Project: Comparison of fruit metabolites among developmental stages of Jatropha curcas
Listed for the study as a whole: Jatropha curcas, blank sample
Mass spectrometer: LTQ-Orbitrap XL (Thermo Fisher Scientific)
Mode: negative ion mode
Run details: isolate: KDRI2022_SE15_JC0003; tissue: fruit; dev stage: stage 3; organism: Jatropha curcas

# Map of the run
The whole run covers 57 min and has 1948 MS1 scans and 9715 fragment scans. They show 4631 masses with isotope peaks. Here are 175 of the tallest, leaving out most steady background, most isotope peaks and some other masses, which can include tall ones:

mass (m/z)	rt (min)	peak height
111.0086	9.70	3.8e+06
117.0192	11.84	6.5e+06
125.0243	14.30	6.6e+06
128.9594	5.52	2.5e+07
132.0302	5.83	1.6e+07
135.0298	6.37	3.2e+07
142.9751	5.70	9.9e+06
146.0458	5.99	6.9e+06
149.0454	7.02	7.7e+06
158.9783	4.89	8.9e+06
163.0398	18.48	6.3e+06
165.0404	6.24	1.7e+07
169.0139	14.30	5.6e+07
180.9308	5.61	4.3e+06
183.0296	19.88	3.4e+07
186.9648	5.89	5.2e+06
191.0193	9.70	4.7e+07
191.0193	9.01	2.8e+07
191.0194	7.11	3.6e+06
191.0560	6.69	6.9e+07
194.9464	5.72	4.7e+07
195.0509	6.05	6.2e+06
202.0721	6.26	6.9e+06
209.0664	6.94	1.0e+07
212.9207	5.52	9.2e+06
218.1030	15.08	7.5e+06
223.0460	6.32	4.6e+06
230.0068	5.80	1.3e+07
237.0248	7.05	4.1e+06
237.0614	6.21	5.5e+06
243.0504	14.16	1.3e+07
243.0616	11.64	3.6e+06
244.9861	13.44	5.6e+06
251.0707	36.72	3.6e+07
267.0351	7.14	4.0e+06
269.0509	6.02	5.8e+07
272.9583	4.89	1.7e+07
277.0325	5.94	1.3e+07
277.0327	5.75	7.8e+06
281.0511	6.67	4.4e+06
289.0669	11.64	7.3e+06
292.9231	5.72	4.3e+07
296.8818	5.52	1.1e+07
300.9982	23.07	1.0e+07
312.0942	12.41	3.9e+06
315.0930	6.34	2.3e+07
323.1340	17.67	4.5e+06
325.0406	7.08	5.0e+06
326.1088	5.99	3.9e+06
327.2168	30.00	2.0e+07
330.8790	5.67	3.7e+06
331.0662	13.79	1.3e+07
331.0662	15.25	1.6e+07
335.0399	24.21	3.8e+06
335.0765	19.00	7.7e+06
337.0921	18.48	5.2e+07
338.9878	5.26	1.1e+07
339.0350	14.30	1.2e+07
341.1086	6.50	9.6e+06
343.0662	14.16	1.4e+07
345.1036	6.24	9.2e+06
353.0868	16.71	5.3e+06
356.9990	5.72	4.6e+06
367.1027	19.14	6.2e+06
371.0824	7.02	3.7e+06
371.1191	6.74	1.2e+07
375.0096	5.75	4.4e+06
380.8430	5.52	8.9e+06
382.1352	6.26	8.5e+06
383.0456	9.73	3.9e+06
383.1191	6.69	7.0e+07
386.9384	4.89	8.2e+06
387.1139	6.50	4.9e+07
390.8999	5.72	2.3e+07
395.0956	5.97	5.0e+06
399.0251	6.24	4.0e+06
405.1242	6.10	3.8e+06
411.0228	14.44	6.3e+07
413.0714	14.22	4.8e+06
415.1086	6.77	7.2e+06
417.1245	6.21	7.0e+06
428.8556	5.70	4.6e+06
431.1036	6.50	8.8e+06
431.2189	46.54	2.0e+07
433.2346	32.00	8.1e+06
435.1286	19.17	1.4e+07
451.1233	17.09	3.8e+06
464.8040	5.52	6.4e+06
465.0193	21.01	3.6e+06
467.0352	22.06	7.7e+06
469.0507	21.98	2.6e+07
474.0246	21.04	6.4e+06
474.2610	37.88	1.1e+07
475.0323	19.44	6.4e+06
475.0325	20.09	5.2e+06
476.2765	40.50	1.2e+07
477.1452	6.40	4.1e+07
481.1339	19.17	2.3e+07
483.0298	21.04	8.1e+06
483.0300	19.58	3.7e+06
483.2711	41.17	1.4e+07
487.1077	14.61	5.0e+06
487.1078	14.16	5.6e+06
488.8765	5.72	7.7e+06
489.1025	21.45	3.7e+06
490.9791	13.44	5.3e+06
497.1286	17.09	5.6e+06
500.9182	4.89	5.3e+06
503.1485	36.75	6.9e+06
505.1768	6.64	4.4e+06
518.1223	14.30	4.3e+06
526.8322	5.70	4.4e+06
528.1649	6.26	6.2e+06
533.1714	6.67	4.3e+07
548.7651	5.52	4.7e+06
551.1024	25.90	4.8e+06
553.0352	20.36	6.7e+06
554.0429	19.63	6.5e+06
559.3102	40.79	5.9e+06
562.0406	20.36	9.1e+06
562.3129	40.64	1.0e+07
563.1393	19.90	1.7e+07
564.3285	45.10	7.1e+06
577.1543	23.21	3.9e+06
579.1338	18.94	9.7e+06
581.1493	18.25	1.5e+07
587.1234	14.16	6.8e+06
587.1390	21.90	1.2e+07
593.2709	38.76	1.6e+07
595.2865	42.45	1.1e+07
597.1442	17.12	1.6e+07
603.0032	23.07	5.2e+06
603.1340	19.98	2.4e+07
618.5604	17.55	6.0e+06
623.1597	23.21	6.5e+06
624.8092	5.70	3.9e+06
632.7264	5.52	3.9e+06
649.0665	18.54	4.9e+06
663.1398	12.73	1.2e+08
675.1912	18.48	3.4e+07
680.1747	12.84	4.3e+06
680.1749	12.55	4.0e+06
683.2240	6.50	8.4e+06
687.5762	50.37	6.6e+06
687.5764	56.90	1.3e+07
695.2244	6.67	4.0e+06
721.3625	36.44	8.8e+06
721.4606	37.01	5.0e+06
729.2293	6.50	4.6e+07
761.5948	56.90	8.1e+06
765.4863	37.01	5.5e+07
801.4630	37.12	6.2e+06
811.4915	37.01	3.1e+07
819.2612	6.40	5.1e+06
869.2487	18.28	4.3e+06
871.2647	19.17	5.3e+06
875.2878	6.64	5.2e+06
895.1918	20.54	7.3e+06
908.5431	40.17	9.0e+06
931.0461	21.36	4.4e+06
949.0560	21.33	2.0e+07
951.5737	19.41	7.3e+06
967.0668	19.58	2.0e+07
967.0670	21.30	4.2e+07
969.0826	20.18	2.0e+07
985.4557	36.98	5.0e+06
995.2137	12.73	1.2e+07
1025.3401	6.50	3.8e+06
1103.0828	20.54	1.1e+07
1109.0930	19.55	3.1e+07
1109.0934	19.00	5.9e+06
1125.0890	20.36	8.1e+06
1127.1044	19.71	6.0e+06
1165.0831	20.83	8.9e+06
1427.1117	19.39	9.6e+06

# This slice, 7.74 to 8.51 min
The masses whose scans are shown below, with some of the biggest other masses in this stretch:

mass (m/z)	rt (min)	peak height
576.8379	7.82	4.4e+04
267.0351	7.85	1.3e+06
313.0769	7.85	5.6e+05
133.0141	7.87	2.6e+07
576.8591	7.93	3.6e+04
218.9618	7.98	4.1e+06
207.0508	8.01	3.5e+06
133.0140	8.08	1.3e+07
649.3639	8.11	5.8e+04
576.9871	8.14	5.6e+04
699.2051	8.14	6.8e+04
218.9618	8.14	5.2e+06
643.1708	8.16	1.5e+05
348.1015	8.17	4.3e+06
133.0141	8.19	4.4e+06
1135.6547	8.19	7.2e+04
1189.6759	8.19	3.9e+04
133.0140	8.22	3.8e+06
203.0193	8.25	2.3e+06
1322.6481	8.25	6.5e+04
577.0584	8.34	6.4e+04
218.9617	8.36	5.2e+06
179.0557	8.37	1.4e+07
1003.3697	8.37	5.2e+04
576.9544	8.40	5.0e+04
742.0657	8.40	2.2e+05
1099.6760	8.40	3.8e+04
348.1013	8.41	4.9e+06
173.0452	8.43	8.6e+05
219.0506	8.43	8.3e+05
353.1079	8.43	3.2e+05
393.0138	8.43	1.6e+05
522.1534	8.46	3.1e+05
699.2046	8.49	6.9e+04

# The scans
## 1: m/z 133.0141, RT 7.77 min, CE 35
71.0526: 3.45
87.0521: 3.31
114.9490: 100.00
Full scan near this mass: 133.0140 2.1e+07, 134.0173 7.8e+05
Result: Tentative composition C4H5O5-. A better scan would help confirm this. Much of the strong signal is not assigned to this ion.

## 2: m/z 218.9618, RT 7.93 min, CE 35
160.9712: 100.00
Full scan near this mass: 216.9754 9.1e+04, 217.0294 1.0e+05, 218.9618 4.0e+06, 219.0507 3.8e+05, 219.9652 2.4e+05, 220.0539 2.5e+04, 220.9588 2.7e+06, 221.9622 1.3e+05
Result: Tentative composition C8H5Cl2O3-. A better scan would help confirm this. Much of the strong signal is not assigned to this ion.

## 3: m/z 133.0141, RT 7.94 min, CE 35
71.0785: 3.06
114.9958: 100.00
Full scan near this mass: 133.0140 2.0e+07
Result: Likely inorganic or metal-containing ion. A better scan would help confirm this.

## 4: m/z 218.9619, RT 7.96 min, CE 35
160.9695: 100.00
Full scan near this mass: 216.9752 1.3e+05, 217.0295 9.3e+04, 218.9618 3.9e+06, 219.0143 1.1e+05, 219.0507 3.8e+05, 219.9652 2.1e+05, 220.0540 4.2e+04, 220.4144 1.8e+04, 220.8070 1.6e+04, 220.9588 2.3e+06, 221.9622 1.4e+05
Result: Likely inorganic or metal-containing ion. A better scan would help confirm this.

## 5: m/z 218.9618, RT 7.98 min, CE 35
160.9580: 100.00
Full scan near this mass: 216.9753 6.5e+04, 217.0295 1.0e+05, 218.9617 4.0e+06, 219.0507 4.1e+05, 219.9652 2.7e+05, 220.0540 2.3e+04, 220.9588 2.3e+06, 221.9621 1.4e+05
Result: Tentatively 2,4-Dichlorophenoxyacetic acid, O=C(O)COc1ccc(Cl)cc1Cl or a related isomer (C8H6Cl2O3, [M-H]-). Likely class: Benzene and substituted derivatives. A better scan would help confirm this.
Peak assignments: 160.9580: C6H3Cl2O-
Structure candidates for C8H6Cl2O3 [M-H]-, most likely first: 2,4-Dichlorophenoxyacetic acid, O=C(O)COc1ccc(Cl)cc1Cl, p=43% | 3,4-dichlorophenoxyacetic acid, O=C(O)COc1ccc(Cl)c(Cl)c1, p=3% | not listed, p=54%

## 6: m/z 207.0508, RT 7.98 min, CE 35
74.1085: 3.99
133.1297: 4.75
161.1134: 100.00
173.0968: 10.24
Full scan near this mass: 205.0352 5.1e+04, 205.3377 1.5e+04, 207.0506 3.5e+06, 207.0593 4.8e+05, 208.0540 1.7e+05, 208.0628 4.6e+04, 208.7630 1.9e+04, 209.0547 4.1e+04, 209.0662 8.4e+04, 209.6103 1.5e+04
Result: Composition C7H11O7-; not identified further. A better scan would help confirm this. Much of the strong signal is not assigned to this ion.

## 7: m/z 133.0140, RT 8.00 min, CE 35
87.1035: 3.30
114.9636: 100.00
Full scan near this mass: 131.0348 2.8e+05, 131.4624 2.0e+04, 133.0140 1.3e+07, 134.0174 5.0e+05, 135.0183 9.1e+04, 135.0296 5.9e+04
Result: Composition C4H5O5-; not identified further. A better scan would help confirm this. Much of the strong signal is not assigned to this ion.

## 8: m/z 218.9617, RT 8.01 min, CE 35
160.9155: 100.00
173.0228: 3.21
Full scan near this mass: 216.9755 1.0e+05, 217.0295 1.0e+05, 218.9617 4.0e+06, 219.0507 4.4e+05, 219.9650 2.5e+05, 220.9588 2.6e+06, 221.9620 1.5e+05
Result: Composition C8H5Cl2O3-; not identified further. A better scan would help confirm this. Much of the strong signal is not assigned to this ion.

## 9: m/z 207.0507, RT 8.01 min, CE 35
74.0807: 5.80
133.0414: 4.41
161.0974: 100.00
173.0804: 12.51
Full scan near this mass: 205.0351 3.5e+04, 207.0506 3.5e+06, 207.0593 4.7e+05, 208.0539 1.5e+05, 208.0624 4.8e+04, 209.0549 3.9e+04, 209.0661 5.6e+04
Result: Composition C7H11O7-; not identified further. A better scan would help confirm this. Much of the strong signal is not assigned to this ion.

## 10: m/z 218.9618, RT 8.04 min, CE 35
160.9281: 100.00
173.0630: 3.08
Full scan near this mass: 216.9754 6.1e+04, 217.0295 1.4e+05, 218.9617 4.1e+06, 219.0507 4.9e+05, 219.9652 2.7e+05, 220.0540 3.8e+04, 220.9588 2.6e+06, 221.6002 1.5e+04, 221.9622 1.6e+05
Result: Composition C8H5Cl2O3-; not identified further. A better scan would help confirm this. Much of the strong signal is not assigned to this ion.

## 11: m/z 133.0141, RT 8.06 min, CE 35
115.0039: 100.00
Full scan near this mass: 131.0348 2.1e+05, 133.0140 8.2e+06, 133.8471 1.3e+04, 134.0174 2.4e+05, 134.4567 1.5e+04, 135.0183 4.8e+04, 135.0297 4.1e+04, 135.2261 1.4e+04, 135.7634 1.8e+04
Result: C4H5O5-; most likely C4H6O5 as [M-H]-. No structure assigned.
Peak assignments: 115.0039: C4H3O4-
Structure candidates for C4H6O5 [M-H]-, most likely first: Malic acid, O=C(O)CC(O)C(=O)O, p=32% | 2,4,4-trihydroxybut-3-enoic acid, O=C(O)C(O)C=C(O)O, p=6% | not listed, p=62%

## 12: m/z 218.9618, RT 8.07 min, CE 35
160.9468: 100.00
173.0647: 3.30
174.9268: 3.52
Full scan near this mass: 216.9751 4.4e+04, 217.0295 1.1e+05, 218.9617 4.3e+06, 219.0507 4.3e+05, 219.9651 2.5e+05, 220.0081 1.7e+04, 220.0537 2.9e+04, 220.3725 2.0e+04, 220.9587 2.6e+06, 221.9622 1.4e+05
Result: Tentative composition C8H5Cl2O3-. A better scan would help confirm this. Much of the strong signal is not assigned to this ion.

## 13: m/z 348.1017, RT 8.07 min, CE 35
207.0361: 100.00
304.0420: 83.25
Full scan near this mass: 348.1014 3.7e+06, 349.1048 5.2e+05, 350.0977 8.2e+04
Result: Tentatively Ampicillin, CC1(C)SC2C(NC(=O)C(N)c3ccccc3)C(=O)N2C1C(=O)O or a related isomer (C16H19N3O4S, [M-H]-). A better scan would help confirm this.
Peak assignments: 304.0420: C13H10N3O4S-

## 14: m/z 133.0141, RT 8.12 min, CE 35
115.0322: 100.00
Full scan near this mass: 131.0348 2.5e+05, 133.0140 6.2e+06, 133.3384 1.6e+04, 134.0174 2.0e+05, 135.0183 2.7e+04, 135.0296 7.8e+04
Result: Composition C4H5O5-; not identified further. A better scan would help confirm this. Much of the strong signal is not assigned to this ion.

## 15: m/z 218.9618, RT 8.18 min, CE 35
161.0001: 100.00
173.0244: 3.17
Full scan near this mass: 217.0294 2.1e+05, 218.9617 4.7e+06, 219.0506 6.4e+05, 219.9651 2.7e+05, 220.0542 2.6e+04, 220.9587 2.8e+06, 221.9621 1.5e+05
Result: Composition C8H5Cl2O3-; not identified further. A better scan would help confirm this. Much of the strong signal is not assigned to this ion.

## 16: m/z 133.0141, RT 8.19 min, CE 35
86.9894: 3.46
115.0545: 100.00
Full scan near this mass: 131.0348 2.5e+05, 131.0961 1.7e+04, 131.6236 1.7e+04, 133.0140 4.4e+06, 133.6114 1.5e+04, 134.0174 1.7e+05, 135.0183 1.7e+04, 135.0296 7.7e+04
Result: Tentative composition C4H5O5-. A better scan would help confirm this. Much of the strong signal is not assigned to this ion.

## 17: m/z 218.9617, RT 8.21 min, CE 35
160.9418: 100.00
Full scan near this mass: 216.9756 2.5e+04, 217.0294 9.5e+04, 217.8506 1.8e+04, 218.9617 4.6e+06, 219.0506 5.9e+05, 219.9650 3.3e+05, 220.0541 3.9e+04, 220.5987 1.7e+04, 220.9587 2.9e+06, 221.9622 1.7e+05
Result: Tentative composition C8H5Cl2O3-. A better scan would help confirm this. Much of the strong signal is not assigned to this ion.

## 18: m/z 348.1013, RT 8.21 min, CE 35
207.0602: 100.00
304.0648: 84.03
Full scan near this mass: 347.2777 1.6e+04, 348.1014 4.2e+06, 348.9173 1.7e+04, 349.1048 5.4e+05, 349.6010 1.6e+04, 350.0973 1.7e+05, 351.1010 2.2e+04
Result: Tentatively Ampicillin, CC1(C)SC2C(NC(=O)C(N)c3ccccc3)C(=O)N2C1C(=O)O or a related isomer (C16H19N3O4S, [M-H]-). A better scan would help confirm this.
Peak assignments: 304.0648: C15H14NO4S- | 207.0602: C10H11N2OS-

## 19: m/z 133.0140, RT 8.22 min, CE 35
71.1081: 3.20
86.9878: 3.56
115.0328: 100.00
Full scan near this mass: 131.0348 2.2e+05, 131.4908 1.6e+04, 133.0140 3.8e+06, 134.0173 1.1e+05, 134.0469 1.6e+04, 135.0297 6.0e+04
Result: Tentative composition C4H5O5-. A better scan would help confirm this. Much of the strong signal is not assigned to this ion.

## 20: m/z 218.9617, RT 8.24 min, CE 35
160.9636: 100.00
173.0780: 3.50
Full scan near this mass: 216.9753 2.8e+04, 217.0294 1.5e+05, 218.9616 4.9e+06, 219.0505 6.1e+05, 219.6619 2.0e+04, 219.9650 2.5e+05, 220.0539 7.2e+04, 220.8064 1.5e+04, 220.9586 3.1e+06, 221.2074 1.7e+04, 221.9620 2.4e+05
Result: Composition C8H5Cl2O3-; not identified further. A better scan would help confirm this. Much of the strong signal is not assigned to this ion.

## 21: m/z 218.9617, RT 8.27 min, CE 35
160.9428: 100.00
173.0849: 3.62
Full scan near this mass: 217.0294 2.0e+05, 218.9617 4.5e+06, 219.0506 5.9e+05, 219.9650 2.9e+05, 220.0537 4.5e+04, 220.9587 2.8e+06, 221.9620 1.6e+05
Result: Composition C8H5Cl2O3-; not identified further. A better scan would help confirm this. Much of the strong signal is not assigned to this ion.

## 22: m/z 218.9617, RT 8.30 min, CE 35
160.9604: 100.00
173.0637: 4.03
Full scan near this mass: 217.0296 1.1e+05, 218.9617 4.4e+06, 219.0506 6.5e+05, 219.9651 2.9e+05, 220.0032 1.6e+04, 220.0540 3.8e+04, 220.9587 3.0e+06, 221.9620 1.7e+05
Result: Tentatively 2,4-Dichlorophenoxyacetic acid, O=C(O)COc1ccc(Cl)cc1Cl (C8H6Cl2O3, [M-H]-). Much of the strong signal is not assigned to this ion.

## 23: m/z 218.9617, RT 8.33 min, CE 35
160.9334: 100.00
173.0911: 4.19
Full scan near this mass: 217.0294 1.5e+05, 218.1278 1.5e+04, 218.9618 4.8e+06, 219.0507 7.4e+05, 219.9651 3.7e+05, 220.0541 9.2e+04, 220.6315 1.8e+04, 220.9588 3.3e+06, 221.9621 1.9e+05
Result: Tentative composition C8H5Cl2O3-. A better scan would help confirm this. Much of the strong signal is not assigned to this ion.

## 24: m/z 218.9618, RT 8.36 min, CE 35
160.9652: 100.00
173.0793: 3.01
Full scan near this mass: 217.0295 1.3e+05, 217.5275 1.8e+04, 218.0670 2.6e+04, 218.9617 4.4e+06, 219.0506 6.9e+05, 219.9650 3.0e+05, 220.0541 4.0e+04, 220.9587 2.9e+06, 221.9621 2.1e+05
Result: Composition C8H5Cl2O3-; not identified further. A better scan would help confirm this. Much of the strong signal is not assigned to this ion.

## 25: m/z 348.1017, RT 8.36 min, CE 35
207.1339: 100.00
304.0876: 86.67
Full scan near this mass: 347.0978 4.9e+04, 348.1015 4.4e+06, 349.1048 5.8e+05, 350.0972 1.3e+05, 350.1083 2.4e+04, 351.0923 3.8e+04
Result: Tentative composition C16H18N3O4S-. A better scan would help confirm this. Much of the strong signal is not assigned to this ion.

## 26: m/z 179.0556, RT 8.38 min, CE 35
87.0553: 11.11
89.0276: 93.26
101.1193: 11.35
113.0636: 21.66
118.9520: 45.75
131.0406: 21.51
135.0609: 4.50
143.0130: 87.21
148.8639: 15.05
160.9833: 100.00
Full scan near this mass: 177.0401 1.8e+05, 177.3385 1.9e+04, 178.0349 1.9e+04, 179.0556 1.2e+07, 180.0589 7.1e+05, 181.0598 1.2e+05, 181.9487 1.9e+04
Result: Composition C6H11O6-; not identified further. This ion alone may not settle the call. Much of the strong signal is not assigned to this ion.

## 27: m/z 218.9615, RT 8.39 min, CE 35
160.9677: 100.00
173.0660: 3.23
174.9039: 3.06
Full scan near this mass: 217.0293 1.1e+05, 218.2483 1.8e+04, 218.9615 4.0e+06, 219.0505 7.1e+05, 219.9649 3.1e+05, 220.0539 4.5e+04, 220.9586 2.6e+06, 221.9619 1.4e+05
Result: Composition C8H5Cl2O3-; not identified further. A better scan would help confirm this. Much of the strong signal is not assigned to this ion.

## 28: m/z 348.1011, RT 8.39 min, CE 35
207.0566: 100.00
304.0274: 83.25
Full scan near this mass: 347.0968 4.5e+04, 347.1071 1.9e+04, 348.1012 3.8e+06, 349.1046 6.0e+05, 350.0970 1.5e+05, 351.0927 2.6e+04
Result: Tentatively Ampicillin, CC1(C)SC2C(NC(=O)C(N)c3ccccc3)C(=O)N2C1C(=O)O or a related isomer (C16H19N3O4S, [M-H]-). A better scan would help confirm this.
Peak assignments: 207.0566: C13H7N2O-

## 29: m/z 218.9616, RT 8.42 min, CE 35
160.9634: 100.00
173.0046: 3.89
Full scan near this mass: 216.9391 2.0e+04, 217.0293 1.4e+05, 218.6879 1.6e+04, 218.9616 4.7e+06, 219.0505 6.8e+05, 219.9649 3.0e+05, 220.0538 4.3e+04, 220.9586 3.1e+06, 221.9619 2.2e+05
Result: Composition C8H5Cl2O3-; not identified further. A better scan would help confirm this. Much of the strong signal is not assigned to this ion.

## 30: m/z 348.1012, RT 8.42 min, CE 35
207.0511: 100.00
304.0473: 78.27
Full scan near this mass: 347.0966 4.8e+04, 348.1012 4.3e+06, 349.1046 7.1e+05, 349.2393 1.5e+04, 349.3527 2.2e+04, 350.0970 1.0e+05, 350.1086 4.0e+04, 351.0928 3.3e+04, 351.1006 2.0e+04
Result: Tentative composition C16H18N3O4S-. A better scan would help confirm this. Much of the strong signal is not assigned to this ion.

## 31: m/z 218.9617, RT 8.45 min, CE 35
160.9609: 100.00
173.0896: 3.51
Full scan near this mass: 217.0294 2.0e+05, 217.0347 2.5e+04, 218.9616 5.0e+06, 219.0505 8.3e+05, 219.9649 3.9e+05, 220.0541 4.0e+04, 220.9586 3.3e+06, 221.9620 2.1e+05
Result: Composition C8H5Cl2O3-; not identified further. A better scan would help confirm this. Much of the strong signal is not assigned to this ion.

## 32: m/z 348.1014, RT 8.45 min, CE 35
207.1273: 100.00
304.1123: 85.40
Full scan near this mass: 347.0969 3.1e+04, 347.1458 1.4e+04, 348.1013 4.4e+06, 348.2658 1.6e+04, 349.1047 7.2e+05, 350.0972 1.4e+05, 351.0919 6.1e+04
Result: Tentative composition C16H18N3O4S-. A better scan would help confirm this.

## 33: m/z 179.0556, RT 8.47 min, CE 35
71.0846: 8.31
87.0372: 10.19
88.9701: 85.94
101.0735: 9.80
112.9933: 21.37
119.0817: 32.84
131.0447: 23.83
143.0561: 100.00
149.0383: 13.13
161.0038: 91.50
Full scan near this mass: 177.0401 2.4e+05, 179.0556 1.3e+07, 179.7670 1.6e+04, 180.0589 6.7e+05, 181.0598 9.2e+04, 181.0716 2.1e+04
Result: Composition C6H11O6-; not identified further. This ion alone may not settle the call. Much of the strong signal is not assigned to this ion.

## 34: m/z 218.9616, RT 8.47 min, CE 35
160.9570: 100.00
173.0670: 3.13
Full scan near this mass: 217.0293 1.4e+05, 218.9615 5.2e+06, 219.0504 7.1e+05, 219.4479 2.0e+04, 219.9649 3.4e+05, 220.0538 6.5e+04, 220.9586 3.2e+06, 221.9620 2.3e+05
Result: Tentatively 2,4-Dichlorophenoxyacetic acid, O=C(O)COc1ccc(Cl)cc1Cl or a related isomer (C8H6Cl2O3, [M-H]-). A better scan would help confirm this.
Peak assignments: 160.9570: C6H3Cl2O-
Structure candidates for C8H6Cl2O3 [M-H]-, most likely first: 2,4-Dichlorophenoxyacetic acid, O=C(O)COc1ccc(Cl)cc1Cl, p=31% | 3,4-dichlorophenoxyacetic acid, O=C(O)COc1ccc(Cl)c(Cl)c1, p=3% | not listed, p=66%

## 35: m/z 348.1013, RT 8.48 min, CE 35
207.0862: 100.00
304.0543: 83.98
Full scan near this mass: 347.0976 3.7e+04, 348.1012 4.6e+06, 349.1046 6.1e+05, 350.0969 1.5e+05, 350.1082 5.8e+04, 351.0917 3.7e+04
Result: Tentatively Ampicillin, CC1(C)SC2C(NC(=O)C(N)c3ccccc3)C(=O)N2C1C(=O)O or a related isomer (C16H19N3O4S, [M-H]-). A better scan would help confirm this.
Peak assignments: 207.0862: C12H15OS-

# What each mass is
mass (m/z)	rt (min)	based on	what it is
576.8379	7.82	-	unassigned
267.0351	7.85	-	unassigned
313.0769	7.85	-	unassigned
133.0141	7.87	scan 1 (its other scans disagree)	tentatively C4H5O5- (the spectrum may be mixed)
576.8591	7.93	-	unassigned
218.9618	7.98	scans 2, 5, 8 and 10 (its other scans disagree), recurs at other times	tentatively 2,4-Dichlorophenoxyacetic acid or an isomer, C8H6Cl2O3 [M-H]- (perhaps background, or a peak's tail)
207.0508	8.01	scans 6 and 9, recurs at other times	probably C7H11O7- (the spectrum may be mixed) (perhaps background, or a peak's tail)
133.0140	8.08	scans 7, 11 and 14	probably C4H6O5 [M-H]-
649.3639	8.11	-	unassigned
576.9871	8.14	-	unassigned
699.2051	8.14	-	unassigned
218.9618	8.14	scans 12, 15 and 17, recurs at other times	tentatively C8H5Cl2O3- (the spectrum may be mixed) (perhaps background, or a peak's tail)
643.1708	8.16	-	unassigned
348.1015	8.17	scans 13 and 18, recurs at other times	tentatively Ampicillin or an isomer, C16H19N3O4S [M-H]- (perhaps background, or a peak's tail)
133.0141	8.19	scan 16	tentatively C4H5O5- (the spectrum may be mixed)
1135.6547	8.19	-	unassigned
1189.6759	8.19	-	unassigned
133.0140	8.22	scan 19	tentatively C4H5O5- (the spectrum may be mixed)
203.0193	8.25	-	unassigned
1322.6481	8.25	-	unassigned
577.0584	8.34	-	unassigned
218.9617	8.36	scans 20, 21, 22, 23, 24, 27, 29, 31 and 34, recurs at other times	tentatively 2,4-Dichlorophenoxyacetic acid, C8H6Cl2O3 [M-H]- (the spectrum may be mixed) (perhaps background, or a peak's tail)
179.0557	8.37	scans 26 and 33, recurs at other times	probably C6H11O6- (the spectrum may be mixed) (perhaps background, or a peak's tail)
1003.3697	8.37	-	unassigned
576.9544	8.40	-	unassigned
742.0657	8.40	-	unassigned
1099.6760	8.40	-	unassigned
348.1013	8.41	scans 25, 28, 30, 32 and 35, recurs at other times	tentatively Ampicillin or an isomer, C16H19N3O4S [M-H]- (perhaps background, or a peak's tail)
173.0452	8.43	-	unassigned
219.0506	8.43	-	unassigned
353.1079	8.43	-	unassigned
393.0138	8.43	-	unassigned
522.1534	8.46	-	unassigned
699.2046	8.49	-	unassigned